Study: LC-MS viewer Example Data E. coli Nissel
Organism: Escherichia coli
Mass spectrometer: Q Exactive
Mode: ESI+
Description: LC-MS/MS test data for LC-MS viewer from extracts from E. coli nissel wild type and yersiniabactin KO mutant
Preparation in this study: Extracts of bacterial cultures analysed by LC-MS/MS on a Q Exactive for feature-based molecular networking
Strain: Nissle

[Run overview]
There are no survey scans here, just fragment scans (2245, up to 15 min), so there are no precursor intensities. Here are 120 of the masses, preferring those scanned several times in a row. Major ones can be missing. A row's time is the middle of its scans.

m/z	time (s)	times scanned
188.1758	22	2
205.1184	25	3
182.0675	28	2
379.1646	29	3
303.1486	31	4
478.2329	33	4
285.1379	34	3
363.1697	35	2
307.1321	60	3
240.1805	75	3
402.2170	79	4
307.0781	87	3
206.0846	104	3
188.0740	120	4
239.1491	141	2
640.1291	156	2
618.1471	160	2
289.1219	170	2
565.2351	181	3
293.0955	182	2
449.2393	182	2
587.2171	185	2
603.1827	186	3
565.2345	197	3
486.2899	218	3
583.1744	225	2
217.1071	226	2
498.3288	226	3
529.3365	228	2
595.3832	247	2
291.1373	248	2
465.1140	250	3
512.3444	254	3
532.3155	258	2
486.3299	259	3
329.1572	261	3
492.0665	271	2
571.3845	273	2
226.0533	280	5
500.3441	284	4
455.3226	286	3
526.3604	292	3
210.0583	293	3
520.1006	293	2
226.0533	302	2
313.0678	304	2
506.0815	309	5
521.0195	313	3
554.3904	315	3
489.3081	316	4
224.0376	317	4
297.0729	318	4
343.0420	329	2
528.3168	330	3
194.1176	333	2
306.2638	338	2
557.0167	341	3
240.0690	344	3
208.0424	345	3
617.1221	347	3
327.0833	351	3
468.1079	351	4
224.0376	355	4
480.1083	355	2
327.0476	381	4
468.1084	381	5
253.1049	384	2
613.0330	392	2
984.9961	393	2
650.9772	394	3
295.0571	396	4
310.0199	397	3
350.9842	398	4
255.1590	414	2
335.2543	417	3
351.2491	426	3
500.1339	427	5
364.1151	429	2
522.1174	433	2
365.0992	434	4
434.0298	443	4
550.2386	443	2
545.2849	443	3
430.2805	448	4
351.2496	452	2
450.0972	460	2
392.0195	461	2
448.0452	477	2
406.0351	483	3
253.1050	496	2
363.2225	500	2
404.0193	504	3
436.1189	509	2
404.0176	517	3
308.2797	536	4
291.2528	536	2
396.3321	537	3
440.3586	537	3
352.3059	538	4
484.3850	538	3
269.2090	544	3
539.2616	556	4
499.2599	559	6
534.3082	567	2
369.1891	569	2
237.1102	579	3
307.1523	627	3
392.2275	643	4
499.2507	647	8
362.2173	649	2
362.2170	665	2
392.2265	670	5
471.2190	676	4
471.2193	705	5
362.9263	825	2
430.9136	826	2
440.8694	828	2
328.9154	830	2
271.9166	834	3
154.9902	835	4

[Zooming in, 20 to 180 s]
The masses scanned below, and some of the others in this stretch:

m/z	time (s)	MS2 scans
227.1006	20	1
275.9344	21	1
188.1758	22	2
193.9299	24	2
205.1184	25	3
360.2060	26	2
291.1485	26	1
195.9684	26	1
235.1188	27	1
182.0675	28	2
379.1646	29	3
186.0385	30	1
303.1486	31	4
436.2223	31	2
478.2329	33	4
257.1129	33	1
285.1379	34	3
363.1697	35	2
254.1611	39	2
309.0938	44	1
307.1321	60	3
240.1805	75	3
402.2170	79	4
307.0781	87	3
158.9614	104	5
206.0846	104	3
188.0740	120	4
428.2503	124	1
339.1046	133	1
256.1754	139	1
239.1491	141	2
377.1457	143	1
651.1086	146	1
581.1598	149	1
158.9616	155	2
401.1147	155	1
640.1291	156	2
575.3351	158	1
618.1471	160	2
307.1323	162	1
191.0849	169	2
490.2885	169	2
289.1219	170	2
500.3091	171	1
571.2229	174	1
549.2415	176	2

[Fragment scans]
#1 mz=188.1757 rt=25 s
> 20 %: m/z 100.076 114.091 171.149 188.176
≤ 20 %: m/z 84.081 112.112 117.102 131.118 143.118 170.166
Level 2: N8-Acetylspermidine | C9H21N3O | [M+H]+ | CC(O)=NCCCCNCCCN Stereochemistry is not determined.
Fragment ions:
  100.076 C5H10NO+ (*CCCN=C(C)O)
  112.112 C7H14N+ (C2H8N2O lost)
  114.091 C6H12NO+ (*CCCCN=C(C)O)
  117.102 C5H13N2O+ (C4H9N lost)
  131.118 C6H15N2O+ (*NCCCCN=C(C)O)
  143.118 C7H15N2O+ (C2H7N lost)
  170.166 C9H20N3+ (H2O lost)
  171.149 C9H19N2O+ (NH3 lost)
  188.176 C9H22N3O+ (precursor)

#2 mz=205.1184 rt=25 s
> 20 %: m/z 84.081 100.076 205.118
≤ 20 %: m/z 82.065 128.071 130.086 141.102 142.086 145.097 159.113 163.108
C8H17N2O4+; most likely C8H16N2O4 as [M+H]+. No structure assigned.
Fragment ions:
  82.065 C5H8N+ (C3H9NO4 lost)
  84.081 C5H10N+ (C3H7NO4 lost)
  100.076 C5H10NO+ (C3H7NO3 lost)
  128.071 C6H10NO2+ (C2H7NO2 lost)
  130.086 C6H12NO2+ (C2H5NO2 lost)
  141.102 C7H13N2O+ (CH2O2 + H2O lost)
  142.086 C7H12NO2+ (CH5NO2 lost)
  145.097 C6H13N2O2+ (C2H4O2 lost)
  159.113 C7H15N2O2+ (CH2O2 lost)
  163.108 C6H15N2O3+ (C2H2O lost)
  205.118 C8H17N2O4+ (precursor)
Chance of each structure for C8H16N2O4 [M+H]+:
  0.34 N(6)-acetyl-N(6)-hydroxy-lysine, CC(=O)N(O)CCCCC(N)C(=O)O
  0.66 something else

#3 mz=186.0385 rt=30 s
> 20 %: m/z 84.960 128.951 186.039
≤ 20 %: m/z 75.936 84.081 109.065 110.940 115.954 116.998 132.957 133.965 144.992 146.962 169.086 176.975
Reads as inorganic or metal-containing ion.

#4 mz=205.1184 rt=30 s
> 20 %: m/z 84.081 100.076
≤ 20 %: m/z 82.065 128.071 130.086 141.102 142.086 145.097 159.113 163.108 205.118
C8H17N2O4+; most likely C8H16N2O4 as [M+H]+. No structure assigned. Class: Carboxylic acids and derivatives.
Fragment ions:
  82.065 C5H8N+ (C3H9NO4 lost)
  84.081 C5H10N+ (C3H7NO4 lost)
  100.076 C5H10NO+ (C3H7NO3 lost)
  128.071 C6H10NO2+ (C2H7NO2 lost)
  130.086 C6H12NO2+ (C2H5NO2 lost)
  141.102 C7H13N2O+ (CH2O2 + H2O lost)
  142.086 C7H12NO2+ (CH5NO2 lost)
  145.097 C6H13N2O2+ (C2H4O2 lost)
  159.113 C7H15N2O2+ (CH2O2 lost)
  163.108 C6H15N2O3+ (C2H2O lost)
  205.118 C8H17N2O4+ (precursor)
Chance of each structure for C8H16N2O4 [M+H]+:
  0.34 N(6)-acetyl-N(6)-hydroxy-lysine, CC(=O)N(O)CCCCC(N)C(=O)O
  0.66 something else

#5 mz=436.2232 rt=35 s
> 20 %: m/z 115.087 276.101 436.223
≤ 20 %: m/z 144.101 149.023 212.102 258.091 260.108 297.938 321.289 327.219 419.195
C25H30N3O4+ fits the precursor's mass; [M+H]+ of C25H29N3O4. Structure not assigned.
Fragment ions:
  115.087 C5H11N2O+
  144.101 C7H14NO2+
  149.023 C8H5O3+
  258.091 C18H12NO+ (C7H18N2O3 lost)
  260.108 C18H14NO+ (C7H16N2O3 lost)
  276.101 C18H14NO2+ (C7H16N2O2 lost)
  419.195 C25H27N2O4+ (NH3 lost)
  436.223 C25H30N3O4+ (precursor)

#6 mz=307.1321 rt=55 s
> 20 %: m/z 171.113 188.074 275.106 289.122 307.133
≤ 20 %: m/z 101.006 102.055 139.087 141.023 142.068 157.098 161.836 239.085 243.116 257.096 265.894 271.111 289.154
C12H23N2O5S+; most likely C12H22N2O5S as [M+H]+. No structure assigned.
Fragment ions:
  102.055 C4H8NO2+
  139.087 C7H11N2O+ (C5H12O4S lost)
  142.068 C7H12NS+ (C5H11NO5 lost)
  157.098 C7H13N2O2+ (C5H10O3S lost)
  171.113 C8H15N2O2+ (C4H8O3S lost)
  188.074 C8H14NO2S+ (C4H9NO3 lost)
  239.085 C11H15N2O2S+
  243.116 C11H19N2O2S+ (CH2O2 + H2O lost)
  271.111 C12H19N2O3S+ (2 H2O lost)
  275.106 C11H19N2O4S+ (CH4O lost)
  289.122 C12H21N2O4S+ (H2O lost)
  307.133 C12H23N2O5S+ (precursor)

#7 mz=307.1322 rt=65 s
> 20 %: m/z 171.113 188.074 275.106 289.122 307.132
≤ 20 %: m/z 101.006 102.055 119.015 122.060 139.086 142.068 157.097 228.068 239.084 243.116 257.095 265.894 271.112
C12H23N2O5S+; most likely C12H22N2O5S as [M+H]+. No structure assigned.
Fragment ions:
  139.086 C7H11N2O+ (C5H12O4S lost)
  142.068 C7H12NS+ (C5H11NO5 lost)
  157.097 C7H13N2O2+ (C5H10O3S lost)
  171.113 C8H15N2O2+ (C4H8O3S lost)
  188.074 C8H14NO2S+ (C4H9NO3 lost)
  239.084 C11H15N2O2S+
  243.116 C11H19N2O2S+ (CH2O2 + H2O lost)
  271.112 C12H19N2O3S+ (2 H2O lost)
  275.106 C11H19N2O4S+ (CH4O lost)
  289.122 C12H21N2O4S+ (H2O lost)
  307.132 C12H23N2O5S+ (precursor)

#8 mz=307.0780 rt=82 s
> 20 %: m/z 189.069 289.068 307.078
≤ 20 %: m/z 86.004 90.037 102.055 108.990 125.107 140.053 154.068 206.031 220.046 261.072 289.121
C11H19N2O4S2+; most likely C11H18N2O4S2 as [M+H]+. No structure assigned. Class: Carboxylic acids and derivatives.
Fragment ions:
  90.037 C3H8NS+
  102.055 C4H8NO2+
  125.107 C7H13N2+ (C4H6O4S2 lost)
  140.053 C7H10NS+ (C4H9NO4S lost)
  154.068 C8H12NS+ (C3H7NO4S lost)
  189.069 C7H13N2O2S+ (C4H6O2S lost)
  206.031 C7H12NO2S2+ (C4H7NO2 lost)
  220.046 C8H14NO2S2+ (C3H5NO2 lost)
  261.072 C10H17N2O2S2+ (CH2O2 lost)
  289.068 C11H17N2O3S2+ (H2O lost)
  307.078 C11H19N2O4S2+ (precursor)

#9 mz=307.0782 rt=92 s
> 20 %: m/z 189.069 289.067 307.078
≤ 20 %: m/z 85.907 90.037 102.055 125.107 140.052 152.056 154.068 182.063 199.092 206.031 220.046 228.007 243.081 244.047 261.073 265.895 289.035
C11H19N2O4S2+; most likely C11H18N2O4S2 as [M+H]+. No structure assigned.
Fragment ions:
  90.037 C3H8NS+
  102.055 C4H8NO2+
  125.107 C7H13N2+ (C4H6O4S2 lost)
  140.052 C7H10NS+ (C4H9NO4S lost)
  154.068 C8H12NS+ (C3H7NO4S lost)
  189.069 C7H13N2O2S+ (C4H6O2S lost)
  206.031 C7H12NO2S2+ (C4H7NO2 lost)
  220.046 C8H14NO2S2+ (C3H5NO2 lost)
  244.047 C10H14NO2S2+ (CH5NO2 lost)
  261.073 C10H17N2O2S2+ (CH2O2 lost)
  289.067 C11H17N2O3S2+ (H2O lost)
  307.078 C11H19N2O4S2+ (precursor)

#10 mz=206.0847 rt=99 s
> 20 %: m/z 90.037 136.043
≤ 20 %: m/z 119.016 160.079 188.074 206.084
C8H16NO3S+; most likely C8H15NO3S as [M+H]+. No structure assigned. Class: Carboxylic acids and derivatives.
Fragment ions:
  90.037 C3H8NS+ (C5H8O3 lost)
  119.016 C4H7O2S+ (C4H9NO lost)
  136.043 C4H10NO2S+ (C4H6O lost)
  160.079 C7H14NOS+ (CH2O2 lost)
  188.074 C8H14NO2S+ (H2O lost)
  206.084 C8H16NO3S+ (precursor)
Chance of each structure for C8H15NO3S [M+H]+:
  0.43 2-(butanoylamino)-4-sulfanylbutanoic acid, CCCC(=O)NC(CCS)C(=O)O
  0.36 2-(2-methylpropanoylamino)-4-sulfanylbutanoic acid, CC(C)C(=O)NC(CCS)C(=O)O
  0.21 something else

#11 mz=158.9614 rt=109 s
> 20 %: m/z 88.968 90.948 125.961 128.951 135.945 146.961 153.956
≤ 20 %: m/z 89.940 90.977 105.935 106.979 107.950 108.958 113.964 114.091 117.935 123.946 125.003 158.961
Reads as salt cluster ion.

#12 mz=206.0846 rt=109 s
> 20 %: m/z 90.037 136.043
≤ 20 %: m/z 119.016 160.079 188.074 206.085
C8H16NO3S+; most likely C8H15NO3S as [M+H]+. No structure assigned.
Fragment ions:
  90.037 C3H8NS+ (C5H8O3 lost)
  119.016 C4H7O2S+ (C4H9NO lost)
  136.043 C4H10NO2S+ (C4H6O lost)
  160.079 C7H14NOS+ (CH2O2 lost)
  188.074 C8H14NO2S+ (H2O lost)
  206.085 C8H16NO3S+ (precursor)
Chance of each structure for C8H15NO3S [M+H]+:
  0.43 2-(butanoylamino)-4-sulfanylbutanoic acid, CCCC(=O)NC(CCS)C(=O)O
  0.36 2-(2-methylpropanoylamino)-4-sulfanylbutanoic acid, CC(C)C(=O)NC(CCS)C(=O)O
  0.21 something else

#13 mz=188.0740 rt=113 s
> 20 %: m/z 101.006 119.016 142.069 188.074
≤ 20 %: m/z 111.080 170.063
The ion is C8H14NO2S+.
Fragment ions:
  101.006 C4H5OS+ (C4H9NO lost)
  119.016 C4H7O2S+ (C4H7N lost)
  142.069 C7H12NS+ (CH2O2 lost)
  188.074 C8H14NO2S+ (precursor)
Chance of each structure for C8H13NO2S [M+H]+:
  0.21 4-methyl-2-propan-2-yl-5H-1,3-thiazole-4-carboxylic acid, CC(C)C1=NC(C)(C(=O)O)CS1
  0.06 CCCC1=NC(C)(C(=O)O)CS1 (in silico)
  0.73 something else

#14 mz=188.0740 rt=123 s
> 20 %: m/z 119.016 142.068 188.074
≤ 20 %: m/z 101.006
The ion is C8H14NO2S+.
Fragment ions:
  101.006 C4H5OS+ (C4H9NO lost)
  119.016 C4H7O2S+ (C4H7N lost)
  142.068 C7H12NS+ (CH2O2 lost)
  188.074 C8H14NO2S+ (precursor)
Chance of each structure for C8H13NO2S [M+H]+:
  0.21 4-methyl-2-propan-2-yl-5H-1,3-thiazole-4-carboxylic acid, CC(C)C1=NC(C)(C(=O)O)CS1
  0.06 CCCC1=NC(C)(C(=O)O)CS1 (in silico)
  0.73 something else

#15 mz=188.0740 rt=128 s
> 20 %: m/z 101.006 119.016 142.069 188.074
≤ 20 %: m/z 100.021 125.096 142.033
The ion is C8H14NO2S+.
Fragment ions:
  101.006 C4H5OS+ (C4H9NO lost)
  119.016 C4H7O2S+ (C4H7N lost)
  142.069 C7H12NS+ (CH2O2 lost)
  188.074 C8H14NO2S+ (precursor)
Chance of each structure for C8H13NO2S [M+H]+:
  0.21 4-methyl-2-propan-2-yl-5H-1,3-thiazole-4-carboxylic acid, CC(C)C1=NC(C)(C(=O)O)CS1
  0.06 CCCC1=NC(C)(C(=O)O)CS1 (in silico)
  0.73 something else

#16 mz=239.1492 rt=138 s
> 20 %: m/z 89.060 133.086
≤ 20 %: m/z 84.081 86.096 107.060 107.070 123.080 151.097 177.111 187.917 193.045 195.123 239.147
Likely pentaethylene glycol, OCCOCCOCCOCCOCCO (C10H22O6, [M+H]+).
Fragment ions:
  89.060 C4H9O2+ (*CCOCCO)
  123.080 C8H11O+
  133.086 C6H13O3+ (*CCOCCOCCO)
  151.097 C6H15O4+ (*OCCOCCOCCO)
  239.147 C10H23O6+ (precursor)
Chance of each structure for C10H22O6 [M+H]+:
  0.89 pentaethylene glycol, OCCOCCOCCOCCOCCO
  0.11 something else

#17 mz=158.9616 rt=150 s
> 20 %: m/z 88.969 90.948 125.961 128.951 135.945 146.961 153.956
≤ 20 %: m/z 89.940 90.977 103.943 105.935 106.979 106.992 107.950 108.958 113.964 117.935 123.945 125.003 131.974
Reads as salt cluster ion.

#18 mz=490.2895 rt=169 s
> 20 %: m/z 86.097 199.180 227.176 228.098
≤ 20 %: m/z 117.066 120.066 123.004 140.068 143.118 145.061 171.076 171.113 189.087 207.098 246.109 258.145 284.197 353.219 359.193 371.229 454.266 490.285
C21H40N5O8+; most likely C21H39N5O8 as [M+H]+. No structure assigned.
Fragment ions:
  86.097 C5H12N+
  120.066 C4H10NO3+
  145.061 C5H9N2O3+
  171.076 C7H11N2O3+
  171.113 C8H15N2O2+
  189.087 C7H13N2O4+
  199.180 C11H23N2O+
  207.098 C7H15N2O5+
  227.176 C12H23N2O2+
  228.098 C9H14N3O4+
  246.109 C9H16N3O5+
  284.197 C14H26N3O3+
  353.219 C17H29N4O4+ (C4H11NO4 lost)
  371.229 C17H31N4O5+ (C4H9NO3 lost)
  454.266 C21H36N5O6+ (2 H2O lost)
  490.285 C21H40N5O8+ (precursor)

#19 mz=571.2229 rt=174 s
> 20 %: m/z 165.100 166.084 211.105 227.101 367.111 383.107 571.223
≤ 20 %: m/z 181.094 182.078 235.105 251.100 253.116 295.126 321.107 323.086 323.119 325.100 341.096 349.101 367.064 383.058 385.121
C22H36N4NaO12+; most likely C22H36N4O12 as [M+Na]+. No structure assigned. This ion alone may not settle the call.
Fragment ions:
  165.100 C7H14N2NaO+
  166.084 C7H13NNaO2+
  181.094 C7H14N2NaO2+
  182.078 C7H13NNaO3+
  211.105 C8H16N2NaO3+
  227.101 C8H16N2NaO4+
  235.105 C10H16N2NaO3+
  251.100 C10H16N2NaO4+
  253.116 C10H18N2NaO4+
  321.107 C13H18N2NaO6+
  341.096 C12H18N2NaO8+
  367.111 C14H20N2NaO8+
  383.107 C14H20N2NaO9+ (C8H16N2O3 lost)
  571.223 C22H36N4NaO12+ (precursor)

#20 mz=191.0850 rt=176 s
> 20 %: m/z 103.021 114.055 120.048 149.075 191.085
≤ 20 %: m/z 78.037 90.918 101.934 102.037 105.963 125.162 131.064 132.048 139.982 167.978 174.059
C7H15N2O2S+; most likely C7H14N2O2S as [M+H]+. No structure assigned.
Fragment ions:
  78.037 C2H8NS+ (C5H7NO2 lost)
  102.037 C4H8NS+ (C3H7NO2 lost)
  103.021 C4H7OS+ (C3H8N2O lost)
  114.055 C5H8NO2+ (C2H7NS lost)
  120.048 C4H10NOS+ (C3H5NO lost)
  131.064 C5H11N2S+ (C2H4O2 lost)
  132.048 C5H10NOS+ (C2H5NO lost)
  149.075 C5H13N2OS+ (C2H2O lost)
  174.059 C7H12NO2S+ (NH3 lost)
  191.085 C7H15N2O2S+ (precursor)
Chance of each structure for C7H14N2O2S [M+H]+:
  0.31 S-[2-(3-aminopropanoylamino)ethyl] ethanethioate, CC(=O)SCCNC(=O)CCN
  0.04 CC(=O)NCCC(=O)SCCN (in silico)
  0.65 something else

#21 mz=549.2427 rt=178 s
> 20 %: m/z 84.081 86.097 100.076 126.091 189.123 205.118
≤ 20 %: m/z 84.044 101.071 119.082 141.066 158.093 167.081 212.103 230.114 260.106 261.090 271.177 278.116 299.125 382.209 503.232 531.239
Comes out with scan 19, and the two masses fit one molecule, C22H36N4O12, as [M+Na]+ there and [M+H]+ here. That would make the ion C22H37N4O12+.
Fragment ions:
  84.044 C4H6NO+
  84.081 C5H10N+
  86.097 C5H12N+
  100.076 C5H10NO+
  101.071 C4H9N2O+
  119.082 C4H11N2O2+
  126.091 C7H12NO+
  141.066 C6H9N2O2+
  158.093 C6H12N3O2+
  167.081 C8H11N2O2+
  189.123 C8H17N2O3+
  205.118 C8H17N2O4+
  212.103 C9H14N3O3+
  230.114 C9H16N3O4+
  260.106 C16H12N4+•
  261.090 C18H13O2+
  271.177 C12H23N4O3+
  382.209 C16H32NO9+ (C6H5N3O3 lost)

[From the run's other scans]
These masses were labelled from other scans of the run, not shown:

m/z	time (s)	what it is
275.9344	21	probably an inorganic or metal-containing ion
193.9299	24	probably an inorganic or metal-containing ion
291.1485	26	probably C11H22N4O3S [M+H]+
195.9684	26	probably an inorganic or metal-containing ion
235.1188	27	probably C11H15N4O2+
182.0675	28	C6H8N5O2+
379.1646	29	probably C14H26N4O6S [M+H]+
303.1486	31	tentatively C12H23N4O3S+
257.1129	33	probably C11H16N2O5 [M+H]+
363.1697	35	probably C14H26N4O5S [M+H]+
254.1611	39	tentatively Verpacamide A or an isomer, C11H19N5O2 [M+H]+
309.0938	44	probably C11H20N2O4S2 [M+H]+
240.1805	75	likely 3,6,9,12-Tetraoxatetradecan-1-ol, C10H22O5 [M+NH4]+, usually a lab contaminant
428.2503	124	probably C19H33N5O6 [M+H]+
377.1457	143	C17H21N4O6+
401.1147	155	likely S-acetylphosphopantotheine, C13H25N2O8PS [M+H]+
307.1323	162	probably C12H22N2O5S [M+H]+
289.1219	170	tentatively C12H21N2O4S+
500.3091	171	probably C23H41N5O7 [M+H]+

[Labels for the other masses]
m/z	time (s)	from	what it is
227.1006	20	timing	probably [M+Na]+ of the molecule that gives 205.1184 (C8H16N2O4)
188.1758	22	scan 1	putatively N8-Acetylspermidine, C9H21N3O [M+H]+
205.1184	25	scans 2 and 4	probably C8H16N2O4 [M+H]+
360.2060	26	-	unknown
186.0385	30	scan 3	probably an inorganic or metal-containing ion
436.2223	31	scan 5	probably C25H29N3O4 [M+H]+
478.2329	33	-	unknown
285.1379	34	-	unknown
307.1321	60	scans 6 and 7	probably C12H22N2O5S [M+H]+
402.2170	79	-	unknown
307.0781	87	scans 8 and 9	probably C11H18N2O4S2 [M+H]+
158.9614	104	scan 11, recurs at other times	probably a salt cluster ion (perhaps background, or a peak's tail)
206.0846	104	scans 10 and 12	probably C8H15NO3S [M+H]+
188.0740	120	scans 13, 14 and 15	C8H14NO2S+
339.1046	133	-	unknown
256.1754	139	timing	probably [M+NH4]+ of the molecule that gives 239.1491 (likely pentaethylene glycol), usually a lab contaminant
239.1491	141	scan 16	likely pentaethylene glycol, C10H22O6 [M+H]+, usually a lab contaminant
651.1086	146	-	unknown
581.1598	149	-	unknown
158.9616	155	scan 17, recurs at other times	probably a salt cluster ion (perhaps background, or a peak's tail)
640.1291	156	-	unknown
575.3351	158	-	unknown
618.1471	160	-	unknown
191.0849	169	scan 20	probably C7H14N2O2S [M+H]+
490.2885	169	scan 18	probably C21H39N5O8 [M+H]+
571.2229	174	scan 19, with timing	probably [M+Na]+ of the molecule that gives 549.2415 (C22H36N4O12)
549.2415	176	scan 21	probably C22H36N4O12 [M+H]+

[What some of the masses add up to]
- At 25 s, 2 masses probably come from one molecule, C8H16N2O4: 205.1184 [M+H]+ and 227.1006 [M+Na]+.
- At 141 s, 2 masses probably come from one molecule, likely pentaethylene glycol (C10H22O6), usually a lab contaminant: 239.1491 [M+H]+ and 256.1754 [M+NH4]+.
- At 176 s, 2 masses probably come from one molecule, C22H36N4O12: 549.2415 [M+H]+ and 571.2229 [M+Na]+.